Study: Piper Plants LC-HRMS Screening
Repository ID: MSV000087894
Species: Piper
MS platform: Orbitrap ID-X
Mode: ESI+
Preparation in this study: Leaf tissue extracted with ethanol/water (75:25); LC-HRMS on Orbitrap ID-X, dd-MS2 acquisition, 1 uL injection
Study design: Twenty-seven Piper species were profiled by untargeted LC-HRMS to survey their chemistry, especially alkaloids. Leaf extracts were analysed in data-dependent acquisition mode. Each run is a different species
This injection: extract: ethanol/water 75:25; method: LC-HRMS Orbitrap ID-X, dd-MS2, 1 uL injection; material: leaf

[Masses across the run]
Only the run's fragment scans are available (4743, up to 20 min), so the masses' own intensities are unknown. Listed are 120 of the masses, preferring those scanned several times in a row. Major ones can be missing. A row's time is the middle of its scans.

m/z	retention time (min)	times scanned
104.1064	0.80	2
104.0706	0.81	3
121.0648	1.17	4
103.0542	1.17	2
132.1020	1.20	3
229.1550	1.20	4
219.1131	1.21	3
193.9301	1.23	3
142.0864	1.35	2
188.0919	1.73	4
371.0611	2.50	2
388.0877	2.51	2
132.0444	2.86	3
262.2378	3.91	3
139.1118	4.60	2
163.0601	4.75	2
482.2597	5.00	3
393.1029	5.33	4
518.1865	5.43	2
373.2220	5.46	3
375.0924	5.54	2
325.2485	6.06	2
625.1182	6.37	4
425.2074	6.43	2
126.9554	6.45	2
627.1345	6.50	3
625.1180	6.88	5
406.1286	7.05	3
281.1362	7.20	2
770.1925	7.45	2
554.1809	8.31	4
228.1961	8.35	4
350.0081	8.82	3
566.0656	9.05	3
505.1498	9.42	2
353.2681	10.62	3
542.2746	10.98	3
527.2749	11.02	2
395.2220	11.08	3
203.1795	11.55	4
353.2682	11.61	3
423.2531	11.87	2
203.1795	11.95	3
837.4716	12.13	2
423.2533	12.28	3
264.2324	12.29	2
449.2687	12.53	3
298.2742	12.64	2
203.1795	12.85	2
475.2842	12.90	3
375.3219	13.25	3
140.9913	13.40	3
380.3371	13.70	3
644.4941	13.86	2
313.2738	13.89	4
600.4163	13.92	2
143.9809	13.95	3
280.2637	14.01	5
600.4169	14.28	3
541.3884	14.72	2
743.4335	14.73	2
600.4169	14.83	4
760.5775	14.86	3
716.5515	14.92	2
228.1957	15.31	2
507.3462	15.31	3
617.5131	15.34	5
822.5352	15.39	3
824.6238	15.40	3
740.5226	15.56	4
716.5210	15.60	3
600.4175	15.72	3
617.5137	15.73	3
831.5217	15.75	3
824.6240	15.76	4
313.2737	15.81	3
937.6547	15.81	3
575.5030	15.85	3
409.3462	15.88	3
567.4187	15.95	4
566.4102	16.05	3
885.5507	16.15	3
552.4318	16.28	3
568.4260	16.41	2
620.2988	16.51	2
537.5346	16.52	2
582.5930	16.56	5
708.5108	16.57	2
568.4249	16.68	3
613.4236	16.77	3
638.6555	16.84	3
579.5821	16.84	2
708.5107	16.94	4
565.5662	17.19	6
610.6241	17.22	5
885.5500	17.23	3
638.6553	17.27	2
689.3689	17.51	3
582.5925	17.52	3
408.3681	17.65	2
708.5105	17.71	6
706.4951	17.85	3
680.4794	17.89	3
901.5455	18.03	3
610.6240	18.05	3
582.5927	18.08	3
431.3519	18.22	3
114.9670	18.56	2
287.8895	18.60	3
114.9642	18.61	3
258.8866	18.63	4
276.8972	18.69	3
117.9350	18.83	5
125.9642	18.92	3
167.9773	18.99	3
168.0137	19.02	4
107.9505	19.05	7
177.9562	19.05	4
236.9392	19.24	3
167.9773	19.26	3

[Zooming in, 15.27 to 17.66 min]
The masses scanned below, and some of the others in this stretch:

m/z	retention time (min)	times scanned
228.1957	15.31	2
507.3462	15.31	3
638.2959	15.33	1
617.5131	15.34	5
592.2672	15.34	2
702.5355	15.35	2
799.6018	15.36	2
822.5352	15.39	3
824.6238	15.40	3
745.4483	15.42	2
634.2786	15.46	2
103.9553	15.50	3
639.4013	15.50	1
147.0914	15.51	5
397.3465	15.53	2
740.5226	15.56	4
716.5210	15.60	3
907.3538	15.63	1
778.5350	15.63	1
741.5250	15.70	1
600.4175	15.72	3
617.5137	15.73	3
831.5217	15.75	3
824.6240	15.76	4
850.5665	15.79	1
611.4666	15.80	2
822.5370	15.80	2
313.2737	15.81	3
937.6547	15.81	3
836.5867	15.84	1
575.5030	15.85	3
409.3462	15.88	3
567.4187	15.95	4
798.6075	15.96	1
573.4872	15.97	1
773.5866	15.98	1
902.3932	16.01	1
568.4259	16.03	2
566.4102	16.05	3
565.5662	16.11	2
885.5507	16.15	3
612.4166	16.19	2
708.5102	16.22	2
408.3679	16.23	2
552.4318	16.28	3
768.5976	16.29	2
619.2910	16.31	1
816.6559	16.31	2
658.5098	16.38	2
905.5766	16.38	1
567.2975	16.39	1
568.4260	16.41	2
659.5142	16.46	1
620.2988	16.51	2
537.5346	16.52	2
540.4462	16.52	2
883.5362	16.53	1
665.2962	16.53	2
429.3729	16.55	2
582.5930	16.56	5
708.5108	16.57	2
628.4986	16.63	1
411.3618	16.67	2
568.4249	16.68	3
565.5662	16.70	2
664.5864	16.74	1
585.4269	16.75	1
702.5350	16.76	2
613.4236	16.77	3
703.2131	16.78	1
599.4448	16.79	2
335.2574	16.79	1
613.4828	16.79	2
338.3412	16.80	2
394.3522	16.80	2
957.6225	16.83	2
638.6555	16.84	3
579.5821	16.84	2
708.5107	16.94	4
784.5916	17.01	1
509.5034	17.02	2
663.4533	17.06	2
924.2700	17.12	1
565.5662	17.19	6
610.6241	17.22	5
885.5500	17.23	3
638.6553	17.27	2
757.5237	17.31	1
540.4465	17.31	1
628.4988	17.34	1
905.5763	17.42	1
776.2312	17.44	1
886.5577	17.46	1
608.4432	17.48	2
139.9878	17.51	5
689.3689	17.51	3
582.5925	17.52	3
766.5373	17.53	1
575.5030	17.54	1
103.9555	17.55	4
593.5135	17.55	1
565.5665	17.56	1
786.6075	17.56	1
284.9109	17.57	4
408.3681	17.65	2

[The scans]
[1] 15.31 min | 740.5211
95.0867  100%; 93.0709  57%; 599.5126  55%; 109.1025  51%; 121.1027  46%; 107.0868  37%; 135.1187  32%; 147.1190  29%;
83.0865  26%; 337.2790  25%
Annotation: Composition C41H75NO8P+; not identified further.

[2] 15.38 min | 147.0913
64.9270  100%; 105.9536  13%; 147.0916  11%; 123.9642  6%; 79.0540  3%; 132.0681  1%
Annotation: Best ion formula, uncertain: C9H11N2+. This spectrum alone may not be enough to confirm it. Some main peaks are unassigned, so the spectrum may be mixed.

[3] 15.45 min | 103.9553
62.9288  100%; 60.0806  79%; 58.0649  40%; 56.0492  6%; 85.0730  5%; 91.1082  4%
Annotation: Unassigned.

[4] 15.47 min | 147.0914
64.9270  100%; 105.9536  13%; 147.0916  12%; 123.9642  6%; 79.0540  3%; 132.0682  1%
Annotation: Best ion formula, uncertain: C9H11N2+. This spectrum alone may not be enough to confirm it. Some main peaks are unassigned, so the spectrum may be mixed.

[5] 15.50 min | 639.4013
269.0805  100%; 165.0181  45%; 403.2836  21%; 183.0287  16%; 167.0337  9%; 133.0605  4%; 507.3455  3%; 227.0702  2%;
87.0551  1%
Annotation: Ranked ion formulas (unconfirmed): C37H55N2O7+ 0.21.

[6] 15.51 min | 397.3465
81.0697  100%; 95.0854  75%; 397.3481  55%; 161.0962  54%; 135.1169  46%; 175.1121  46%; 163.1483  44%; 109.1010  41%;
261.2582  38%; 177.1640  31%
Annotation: Ion C28H45O+, likely [M+H]+ of C28H44O; structure open. Estimated probability 0.73.
Ranked candidates for C28H44O [M+H]+: campesta-3,5-dien-7-one, CC(C)C(C)CCC(C)C1CCC2C3C(=O)C=C4C=CCCC4(C)C3CCC12C, p=0.10; not listed, p=0.90
Peak formulas, by exact mass: m/z 81.0697 C6H9+; m/z 95.0854 C7H11+; m/z 109.1010 C8H13+; m/z 135.1169 C10H15+; m/z 161.0962 C11H13O+; m/z 163.1483 C12H19+; m/z 175.1121 C12H15O+; m/z 177.1640 C13H21+; m/z 261.2582 C19H33+; m/z 397.3481 C28H45O+ (precursor)

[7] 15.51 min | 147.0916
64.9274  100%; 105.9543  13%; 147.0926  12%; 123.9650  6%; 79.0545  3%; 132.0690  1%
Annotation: Best ion formula, uncertain: C9H11N2+. This spectrum alone may not be enough to confirm it. Some main peaks are unassigned, so the spectrum may be mixed.

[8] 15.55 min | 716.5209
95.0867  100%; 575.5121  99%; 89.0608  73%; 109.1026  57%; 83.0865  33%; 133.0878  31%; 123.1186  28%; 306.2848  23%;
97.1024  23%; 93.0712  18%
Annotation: Composition C39H75NO8P+; not identified further.

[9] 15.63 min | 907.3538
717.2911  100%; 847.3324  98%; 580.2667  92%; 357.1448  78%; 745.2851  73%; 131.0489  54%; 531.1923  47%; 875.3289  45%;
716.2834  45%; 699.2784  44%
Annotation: Precursor loses C2H4O2 to 847.3324.

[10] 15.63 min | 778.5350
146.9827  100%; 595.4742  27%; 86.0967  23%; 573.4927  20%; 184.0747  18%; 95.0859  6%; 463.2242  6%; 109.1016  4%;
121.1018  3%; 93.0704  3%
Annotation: Composition C42H78NNaO8P+; not identified further.

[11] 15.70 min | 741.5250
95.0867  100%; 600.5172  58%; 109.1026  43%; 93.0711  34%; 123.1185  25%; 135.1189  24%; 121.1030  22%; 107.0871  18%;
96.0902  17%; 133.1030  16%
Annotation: Composition C41H75NO8P+; not identified further. What was isolated is the M+1 isotope of that ion.

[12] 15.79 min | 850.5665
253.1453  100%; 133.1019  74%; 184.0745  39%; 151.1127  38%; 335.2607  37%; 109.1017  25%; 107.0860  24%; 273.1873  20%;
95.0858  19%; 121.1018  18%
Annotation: By mass alone: 95.0858 C7H11+.

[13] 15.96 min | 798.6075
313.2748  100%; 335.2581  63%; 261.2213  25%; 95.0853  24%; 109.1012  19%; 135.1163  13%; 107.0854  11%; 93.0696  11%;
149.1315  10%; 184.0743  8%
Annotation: By mass alone: 135.1163 C10H15+, 109.1012 C8H13+, 107.0854 C8H11+, 95.0853 C7H11+, 93.0696 C7H9+.

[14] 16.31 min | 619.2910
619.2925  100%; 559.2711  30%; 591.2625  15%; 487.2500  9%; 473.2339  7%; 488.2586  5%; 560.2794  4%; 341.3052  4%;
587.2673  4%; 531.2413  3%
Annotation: Precursor loses C6H10O4 to 473.2339.

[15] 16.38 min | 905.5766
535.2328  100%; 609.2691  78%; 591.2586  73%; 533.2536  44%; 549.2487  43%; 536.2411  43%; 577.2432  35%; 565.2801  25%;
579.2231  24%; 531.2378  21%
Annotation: Best ion formula, uncertain: C55H77N4O7+. Estimated probability 0.52.
Peak formulas, by exact mass: m/z 535.2328 C32H31N4O4+; m/z 536.2411 C34H34NO5+; m/z 549.2487 C33H33N4O4+; m/z 565.2801 C34H37N4O4+; m/z 577.2432 C34H33N4O5+; m/z 579.2231 C33H31N4O6+; m/z 591.2586 C35H35N4O5+; m/z 609.2691 C35H37N4O6+

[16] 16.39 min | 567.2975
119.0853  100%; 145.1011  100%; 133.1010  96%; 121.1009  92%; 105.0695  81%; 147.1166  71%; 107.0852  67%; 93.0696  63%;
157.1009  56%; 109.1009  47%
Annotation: By mass alone: 157.1009 C12H13+, 147.1166 C11H15+, 145.1011 C11H13+, 133.1010 C10H13+, 121.1009 C9H13+, 119.0853 C9H11+, 109.1009 C8H13+, 107.0852 C8H11+, 105.0695 C8H9+, 93.0696 C7H9+. Ranked ion formulas (unconfirmed): C33H43O8+ 0.17.

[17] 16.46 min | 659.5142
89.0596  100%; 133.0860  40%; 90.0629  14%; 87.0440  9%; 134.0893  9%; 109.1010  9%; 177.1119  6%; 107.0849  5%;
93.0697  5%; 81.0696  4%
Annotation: Best ion formula, uncertain: C33H72NO11+. What was isolated is the M+1 isotope of that ion. Estimated probability 0.65.

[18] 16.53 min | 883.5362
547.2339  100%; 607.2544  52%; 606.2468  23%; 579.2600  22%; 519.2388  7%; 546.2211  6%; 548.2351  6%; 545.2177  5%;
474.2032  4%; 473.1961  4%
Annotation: Best ion formula, uncertain: C55H71N4O6+. Estimated probability 0.67.
Ranked candidates for C55H70N4O6 [M+H]+: C=Cc1c(C)c2cc3nc(c4c5[nH]c(cc6nc(cc1[nH]2)C(C=O)=C6CC)c(C)c5C(=O)C4C(=O)OC)C(CCC(=O)OCC=C(C)CCCC(C)CCCC(C)CCC=C(C)C)C3C (in silico), p=0.08; C=CC1=C(C)C2=NC1=CC1=NC(=C(CC)C1=CO)C=C1N=C3C(=C1C)C(=O)C(C(=O)OC)C3=C1NC(=C2)C(C)C1CCC(=O)OCC=C(C)CCCC(C)CCCC1(C)CCC1C(C)C, p=0.06; C=CC1=C(C)C2=NC1=CC1=NC(=CC3=NC4=C(C5=NC(=C2)C(C)C5CCC(=O)OCC=C(C)CCCC(C)CCCC(C)CCC=C(C)C)C(O)(C(=O)OC)C(=O)C4=C3C)C(CC)=C1C (in silico), p=0.04; not listed, p=0.82
Peak formulas, by exact mass: m/z 519.2388 C32H31N4O3+; m/z 545.2177 C33H29N4O4+; m/z 547.2339 C33H31N4O4+; m/z 579.2600 C34H35N4O5+; m/z 606.2468 C35H34N4O6+•; m/z 607.2544 C35H35N4O6+

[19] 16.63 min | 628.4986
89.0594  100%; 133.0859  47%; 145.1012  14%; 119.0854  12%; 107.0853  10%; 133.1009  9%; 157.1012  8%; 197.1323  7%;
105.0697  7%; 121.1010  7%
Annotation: Best ion formula, uncertain: C32H70NO10+. This spectrum alone may not be enough to confirm it. Estimated probability 0.64.
Ranked candidates for C32H66O10 [M+NH4]+: CCCCCCCCOCC(C)OCC(C)OCC(C)OCC(C)OCC(C)OCC(C)OCCOCCOCCO (in silico), p=0.11; not listed, p=0.89
Peak formulas, by exact mass: m/z 89.0594 C4H9O2+; m/z 105.0697 C8H9+; m/z 107.0853 C8H11+; m/z 119.0854 C9H11+; m/z 121.1010 C9H13+; m/z 133.0859 C6H13O3+; m/z 133.1009 C10H13+; m/z 145.1012 C11H13+; m/z 157.1012 C12H13+; m/z 197.1323 C15H17+

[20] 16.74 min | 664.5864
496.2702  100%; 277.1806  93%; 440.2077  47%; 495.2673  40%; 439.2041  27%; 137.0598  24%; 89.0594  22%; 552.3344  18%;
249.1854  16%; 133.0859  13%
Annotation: By mass alone: 137.0598 C8H9O2+, 133.0859 C6H13O3+, 89.0594 C4H9O2+.

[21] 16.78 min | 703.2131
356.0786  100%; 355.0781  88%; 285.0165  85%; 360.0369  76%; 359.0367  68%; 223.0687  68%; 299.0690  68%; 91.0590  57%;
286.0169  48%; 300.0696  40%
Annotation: Likely siloxane background ion. A better scan would help confirm this. Estimated probability 0.93.

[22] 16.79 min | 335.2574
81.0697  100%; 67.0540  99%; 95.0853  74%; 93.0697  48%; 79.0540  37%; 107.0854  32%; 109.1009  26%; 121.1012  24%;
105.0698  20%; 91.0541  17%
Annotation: A weak lead: MG 18:3, C21H36O4, [M+H-H2O]+. Estimated probability 0.67.
Peak formulas, by exact mass: m/z 67.0540 C5H7+; m/z 79.0540 C6H7+; m/z 81.0697 C6H9+; m/z 91.0541 C7H7+; m/z 93.0697 C7H9+; m/z 95.0853 C7H11+; m/z 105.0698 C8H9+; m/z 107.0854 C8H11+; m/z 109.1009 C8H13+; m/z 121.1012 C9H13+

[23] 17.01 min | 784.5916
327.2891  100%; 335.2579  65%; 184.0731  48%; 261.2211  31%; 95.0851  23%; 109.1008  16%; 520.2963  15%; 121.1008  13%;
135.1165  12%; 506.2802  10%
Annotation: By mass alone: 135.1165 C10H15+, 121.1008 C9H13+, 109.1008 C8H13+, 95.0851 C7H11+.

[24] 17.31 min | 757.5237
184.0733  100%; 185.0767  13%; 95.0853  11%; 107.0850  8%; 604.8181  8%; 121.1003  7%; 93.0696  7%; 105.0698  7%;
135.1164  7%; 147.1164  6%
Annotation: By mass alone: 147.1164 C11H15+, 135.1164 C10H15+, 107.0850 C8H11+, 105.0698 C8H9+, 95.0853 C7H11+, 93.0696 C7H9+.

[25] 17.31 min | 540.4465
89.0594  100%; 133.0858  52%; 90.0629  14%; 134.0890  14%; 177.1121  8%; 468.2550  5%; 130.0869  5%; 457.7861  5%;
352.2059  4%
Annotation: Ion C28H62NO8+, likely [M+NH4]+ of C28H58O8; structure open. Estimated probability 0.89. Likely class: Organooxygen compounds.
Ranked candidates for C28H58O8 [M+NH4]+: CCCCCCCCCCCCCCOCCOCCOCCOCCOCCOCCOCCO, p=0.21; CCCCCCCCCCCCC(C)OCCOCCOCCOCCOCCOCCOCCO (in silico), p=0.08; not listed, p=0.71

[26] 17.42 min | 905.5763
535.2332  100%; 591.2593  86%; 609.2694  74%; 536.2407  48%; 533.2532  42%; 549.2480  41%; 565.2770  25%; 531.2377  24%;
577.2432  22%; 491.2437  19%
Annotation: Best ion formula, uncertain: C55H77N4O7+. Estimated probability 0.52.
Peak formulas, by exact mass: m/z 535.2332 C32H31N4O4+; m/z 549.2480 C33H33N4O4+; m/z 565.2770 C31H39N3O7+•; m/z 577.2432 C34H33N4O5+; m/z 591.2593 C35H35N4O5+; m/z 609.2694 C35H37N4O6+

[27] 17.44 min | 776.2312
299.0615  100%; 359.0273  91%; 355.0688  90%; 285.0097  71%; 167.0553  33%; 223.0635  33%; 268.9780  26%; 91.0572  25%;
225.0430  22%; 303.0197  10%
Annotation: Likely siloxane background ion. Estimated probability 0.95.

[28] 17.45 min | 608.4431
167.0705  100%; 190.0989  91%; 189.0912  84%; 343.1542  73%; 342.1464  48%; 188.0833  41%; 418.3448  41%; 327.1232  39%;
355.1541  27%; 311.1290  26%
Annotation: By mass alone: 167.0705 C9H11O3+. Ranked ion formulas (unconfirmed): C35H63NO5P+ 0.11.

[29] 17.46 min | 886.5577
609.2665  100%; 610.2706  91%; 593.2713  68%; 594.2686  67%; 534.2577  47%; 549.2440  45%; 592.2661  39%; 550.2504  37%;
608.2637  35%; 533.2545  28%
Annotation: Best ion formula, uncertain: C55H73N4O6+. What was isolated is the M+1 isotope of that ion. Estimated probability 0.71.

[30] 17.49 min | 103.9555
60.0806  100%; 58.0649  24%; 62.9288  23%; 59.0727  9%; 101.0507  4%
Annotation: Unknown.

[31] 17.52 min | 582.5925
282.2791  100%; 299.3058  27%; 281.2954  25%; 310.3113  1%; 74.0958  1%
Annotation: Best ion formula, uncertain: C36H76N3O2+. Estimated probability 0.51.
Ranked candidates for C36H72N2O2 [M+NH4]+: N-[2-(hexadecanoylamino)ethyl]octadecanamide, CCCCCCCCCCCCCCCCCC(=O)NCCNC(=O)CCCCCCCCCCCCCCC, p=0.43; not listed, p=0.57
Peak formulas, by exact mass: m/z 281.2954 C18H37N2+; m/z 282.2791 C18H36NO+; m/z 299.3058 C18H39N2O+

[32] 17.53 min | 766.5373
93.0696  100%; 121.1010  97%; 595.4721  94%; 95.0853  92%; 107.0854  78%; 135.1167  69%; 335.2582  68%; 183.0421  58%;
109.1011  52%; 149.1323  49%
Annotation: Best ion formula, uncertain: C43H77NO8P+. Estimated probability 0.89. Likely class: Glycerophospholipids.
Peak formulas, by exact mass: m/z 93.0696 C7H9+; m/z 95.0853 C7H11+; m/z 107.0854 C8H11+; m/z 109.1011 C8H13+; m/z 121.1010 C9H13+; m/z 135.1167 C10H15+; m/z 149.1323 C11H17+; m/z 183.0421 C5H12O5P+; m/z 335.2582 C21H35O3+; m/z 595.4721 C39H63O4+

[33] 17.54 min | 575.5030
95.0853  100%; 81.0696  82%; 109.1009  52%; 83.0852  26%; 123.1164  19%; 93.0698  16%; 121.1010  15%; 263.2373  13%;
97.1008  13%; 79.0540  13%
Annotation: Best ion formula, uncertain: C37H67O4+. This spectrum alone may not be enough to confirm it. Estimated probability 0.68.
Peak formulas, by exact mass: m/z 79.0540 C6H7+; m/z 81.0696 C6H9+; m/z 83.0852 C6H11+; m/z 93.0698 C7H9+; m/z 95.0853 C7H11+; m/z 97.1008 C7H13+; m/z 109.1009 C8H13+; m/z 121.1010 C9H13+; m/z 123.1164 C9H15+; m/z 263.2373 C18H31O+

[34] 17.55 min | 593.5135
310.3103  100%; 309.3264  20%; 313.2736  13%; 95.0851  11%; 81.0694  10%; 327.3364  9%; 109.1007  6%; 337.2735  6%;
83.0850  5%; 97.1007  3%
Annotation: Best ion formula, uncertain: C37H69O5+. Some main peaks are unassigned, so the spectrum may be mixed.

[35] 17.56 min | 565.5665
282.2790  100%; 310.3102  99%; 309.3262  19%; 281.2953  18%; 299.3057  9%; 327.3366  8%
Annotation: Likely N-[2-(hexadecanoylamino)ethyl]octadecanamide, CCCCCCCCCCCCCCCCCC(=O)NCCNC(=O)CCCCCCCCCCCCCCC or a close isomer (C36H72N2O2, [M+H]+). Estimated probability 0.73.
Peak formulas, by exact mass: m/z 281.2953 C18H37N2+; m/z 282.2790 C18H36NO+; m/z 299.3057 C18H39N2O+; m/z 309.3262 C20H41N2+; m/z 310.3102 C20H40NO+; m/z 327.3366 C20H43N2O+

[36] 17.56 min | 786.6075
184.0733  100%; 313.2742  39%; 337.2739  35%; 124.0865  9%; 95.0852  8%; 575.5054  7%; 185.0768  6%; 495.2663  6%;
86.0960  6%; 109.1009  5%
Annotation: By mass alone: 124.0865 C6H10N3+, 109.1009 C8H13+, 95.0852 C7H11+, 86.0960 C5H12N+.

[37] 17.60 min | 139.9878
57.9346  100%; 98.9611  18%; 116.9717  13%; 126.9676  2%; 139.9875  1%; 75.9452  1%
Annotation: Likely inorganic or metal-containing ion. Estimated probability 0.80.

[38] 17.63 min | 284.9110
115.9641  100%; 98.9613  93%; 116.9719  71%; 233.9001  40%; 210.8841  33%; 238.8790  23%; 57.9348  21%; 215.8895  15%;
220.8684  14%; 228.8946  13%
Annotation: Likely inorganic or metal-containing ion. Estimated probability 0.80.

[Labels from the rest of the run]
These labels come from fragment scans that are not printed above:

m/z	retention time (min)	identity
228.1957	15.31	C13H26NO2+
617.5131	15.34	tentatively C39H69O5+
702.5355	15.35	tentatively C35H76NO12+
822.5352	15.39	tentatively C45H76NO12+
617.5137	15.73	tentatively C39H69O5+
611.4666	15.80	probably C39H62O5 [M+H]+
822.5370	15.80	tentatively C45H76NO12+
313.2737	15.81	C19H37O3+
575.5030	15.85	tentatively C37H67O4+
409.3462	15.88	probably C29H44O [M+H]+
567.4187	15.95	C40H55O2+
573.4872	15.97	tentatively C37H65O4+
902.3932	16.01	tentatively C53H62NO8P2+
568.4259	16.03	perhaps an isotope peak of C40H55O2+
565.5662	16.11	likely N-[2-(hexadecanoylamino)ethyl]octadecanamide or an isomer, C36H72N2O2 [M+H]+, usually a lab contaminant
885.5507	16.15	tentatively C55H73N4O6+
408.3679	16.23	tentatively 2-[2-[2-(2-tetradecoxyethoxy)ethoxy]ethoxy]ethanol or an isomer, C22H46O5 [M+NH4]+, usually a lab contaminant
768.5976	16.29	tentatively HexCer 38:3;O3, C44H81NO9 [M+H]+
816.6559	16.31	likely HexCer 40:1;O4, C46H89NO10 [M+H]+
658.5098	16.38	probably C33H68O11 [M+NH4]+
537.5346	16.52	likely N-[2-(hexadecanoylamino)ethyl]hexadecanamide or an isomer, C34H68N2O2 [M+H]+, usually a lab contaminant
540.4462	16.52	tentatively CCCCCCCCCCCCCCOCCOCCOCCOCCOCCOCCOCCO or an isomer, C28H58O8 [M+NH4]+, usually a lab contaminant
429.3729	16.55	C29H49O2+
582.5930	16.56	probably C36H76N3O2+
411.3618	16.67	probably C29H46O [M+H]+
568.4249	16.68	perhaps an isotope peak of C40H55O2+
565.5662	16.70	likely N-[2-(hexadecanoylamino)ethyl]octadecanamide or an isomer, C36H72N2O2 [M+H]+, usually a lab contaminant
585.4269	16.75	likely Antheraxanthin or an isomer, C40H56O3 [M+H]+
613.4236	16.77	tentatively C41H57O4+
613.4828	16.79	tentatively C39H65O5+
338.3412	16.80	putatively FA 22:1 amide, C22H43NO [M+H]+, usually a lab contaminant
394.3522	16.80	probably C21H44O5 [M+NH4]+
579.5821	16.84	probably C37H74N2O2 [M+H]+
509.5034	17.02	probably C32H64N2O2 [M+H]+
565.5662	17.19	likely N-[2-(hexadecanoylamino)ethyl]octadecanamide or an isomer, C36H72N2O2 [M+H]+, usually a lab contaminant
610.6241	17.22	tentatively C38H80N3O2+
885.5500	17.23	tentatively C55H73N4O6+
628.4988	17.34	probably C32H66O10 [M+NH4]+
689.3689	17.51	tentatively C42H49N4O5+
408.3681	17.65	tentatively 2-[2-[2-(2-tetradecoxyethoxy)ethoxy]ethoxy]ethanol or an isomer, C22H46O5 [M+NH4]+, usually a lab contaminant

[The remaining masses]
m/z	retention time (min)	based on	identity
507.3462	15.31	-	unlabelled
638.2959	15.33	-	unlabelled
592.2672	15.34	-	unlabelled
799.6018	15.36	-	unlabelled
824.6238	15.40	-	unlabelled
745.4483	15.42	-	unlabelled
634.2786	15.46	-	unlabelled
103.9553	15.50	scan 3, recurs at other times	unlabelled (perhaps background, or a peak's tail)
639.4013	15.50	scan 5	unlabelled
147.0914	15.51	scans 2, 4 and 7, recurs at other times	tentatively C9H11N2+ (the spectrum may be mixed) (perhaps background, or a peak's tail)
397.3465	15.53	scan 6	probably C28H44O [M+H]+
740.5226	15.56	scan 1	probably C41H75NO8P+
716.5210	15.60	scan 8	probably C39H75NO8P+
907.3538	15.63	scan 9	unlabelled
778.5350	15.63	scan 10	probably C42H78NNaO8P+
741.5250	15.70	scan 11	perhaps an isotope peak of C41H75NO8P+
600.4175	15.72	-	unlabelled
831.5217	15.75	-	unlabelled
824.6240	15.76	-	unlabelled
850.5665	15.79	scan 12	unlabelled
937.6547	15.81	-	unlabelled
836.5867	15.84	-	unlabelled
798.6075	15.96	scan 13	unlabelled
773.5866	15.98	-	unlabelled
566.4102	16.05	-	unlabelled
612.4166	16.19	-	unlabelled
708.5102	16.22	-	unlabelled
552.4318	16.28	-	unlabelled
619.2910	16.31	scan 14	unlabelled
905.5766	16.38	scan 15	tentatively C55H77N4O7+
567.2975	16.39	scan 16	unlabelled
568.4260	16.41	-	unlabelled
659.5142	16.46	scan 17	perhaps an isotope peak of C33H72NO11+
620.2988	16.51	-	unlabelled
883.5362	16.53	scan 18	tentatively C55H71N4O6+
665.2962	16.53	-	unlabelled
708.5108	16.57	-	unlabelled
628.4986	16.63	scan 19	tentatively C32H70NO10+
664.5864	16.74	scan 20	unlabelled
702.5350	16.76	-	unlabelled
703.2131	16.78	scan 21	probably a siloxane background ion
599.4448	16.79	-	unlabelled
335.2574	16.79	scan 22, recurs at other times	tentatively MG 18:3, C21H36O4 [M+H-H2O]+ (perhaps background, or a peak's tail)
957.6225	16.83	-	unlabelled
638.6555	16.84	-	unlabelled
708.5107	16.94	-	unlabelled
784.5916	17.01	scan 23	unlabelled
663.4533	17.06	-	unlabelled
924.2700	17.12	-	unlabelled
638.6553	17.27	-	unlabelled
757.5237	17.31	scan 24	unlabelled
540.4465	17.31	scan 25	probably C28H58O8 [M+NH4]+
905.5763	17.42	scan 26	tentatively C55H77N4O7+
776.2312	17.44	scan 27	probably a siloxane background ion
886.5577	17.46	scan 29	perhaps an isotope peak of C55H73N4O6+
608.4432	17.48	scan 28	unlabelled
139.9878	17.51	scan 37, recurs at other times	probably an inorganic or metal-containing ion (perhaps background, or a peak's tail)
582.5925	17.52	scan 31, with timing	probably [M+NH4]+ of the molecule that gives 565.5665 (likely N-[2-(hexadecanoylamino)ethyl]octadecanamide or an isomer), usually a lab contaminant
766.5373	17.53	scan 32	tentatively C43H77NO8P+
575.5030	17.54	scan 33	tentatively C37H67O4+
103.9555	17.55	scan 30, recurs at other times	unlabelled (perhaps background, or a peak's tail)
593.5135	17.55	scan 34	tentatively C37H69O5+ (the spectrum may be mixed)
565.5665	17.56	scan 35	likely N-[2-(hexadecanoylamino)ethyl]octadecanamide or an isomer, C36H72N2O2 [M+H]+, usually a lab contaminant
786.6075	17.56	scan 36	unlabelled
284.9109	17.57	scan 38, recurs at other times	probably an inorganic or metal-containing ion (perhaps background, or a peak's tail)

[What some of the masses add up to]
- At 17.56 min, 2 masses probably come from one molecule, likely N-[2-(hexadecanoylamino)ethyl]octadecanamide or an isomer (C36H72N2O2), usually a lab contaminant: 565.5665 [M+H]+ and 582.5925 [M+NH4]+.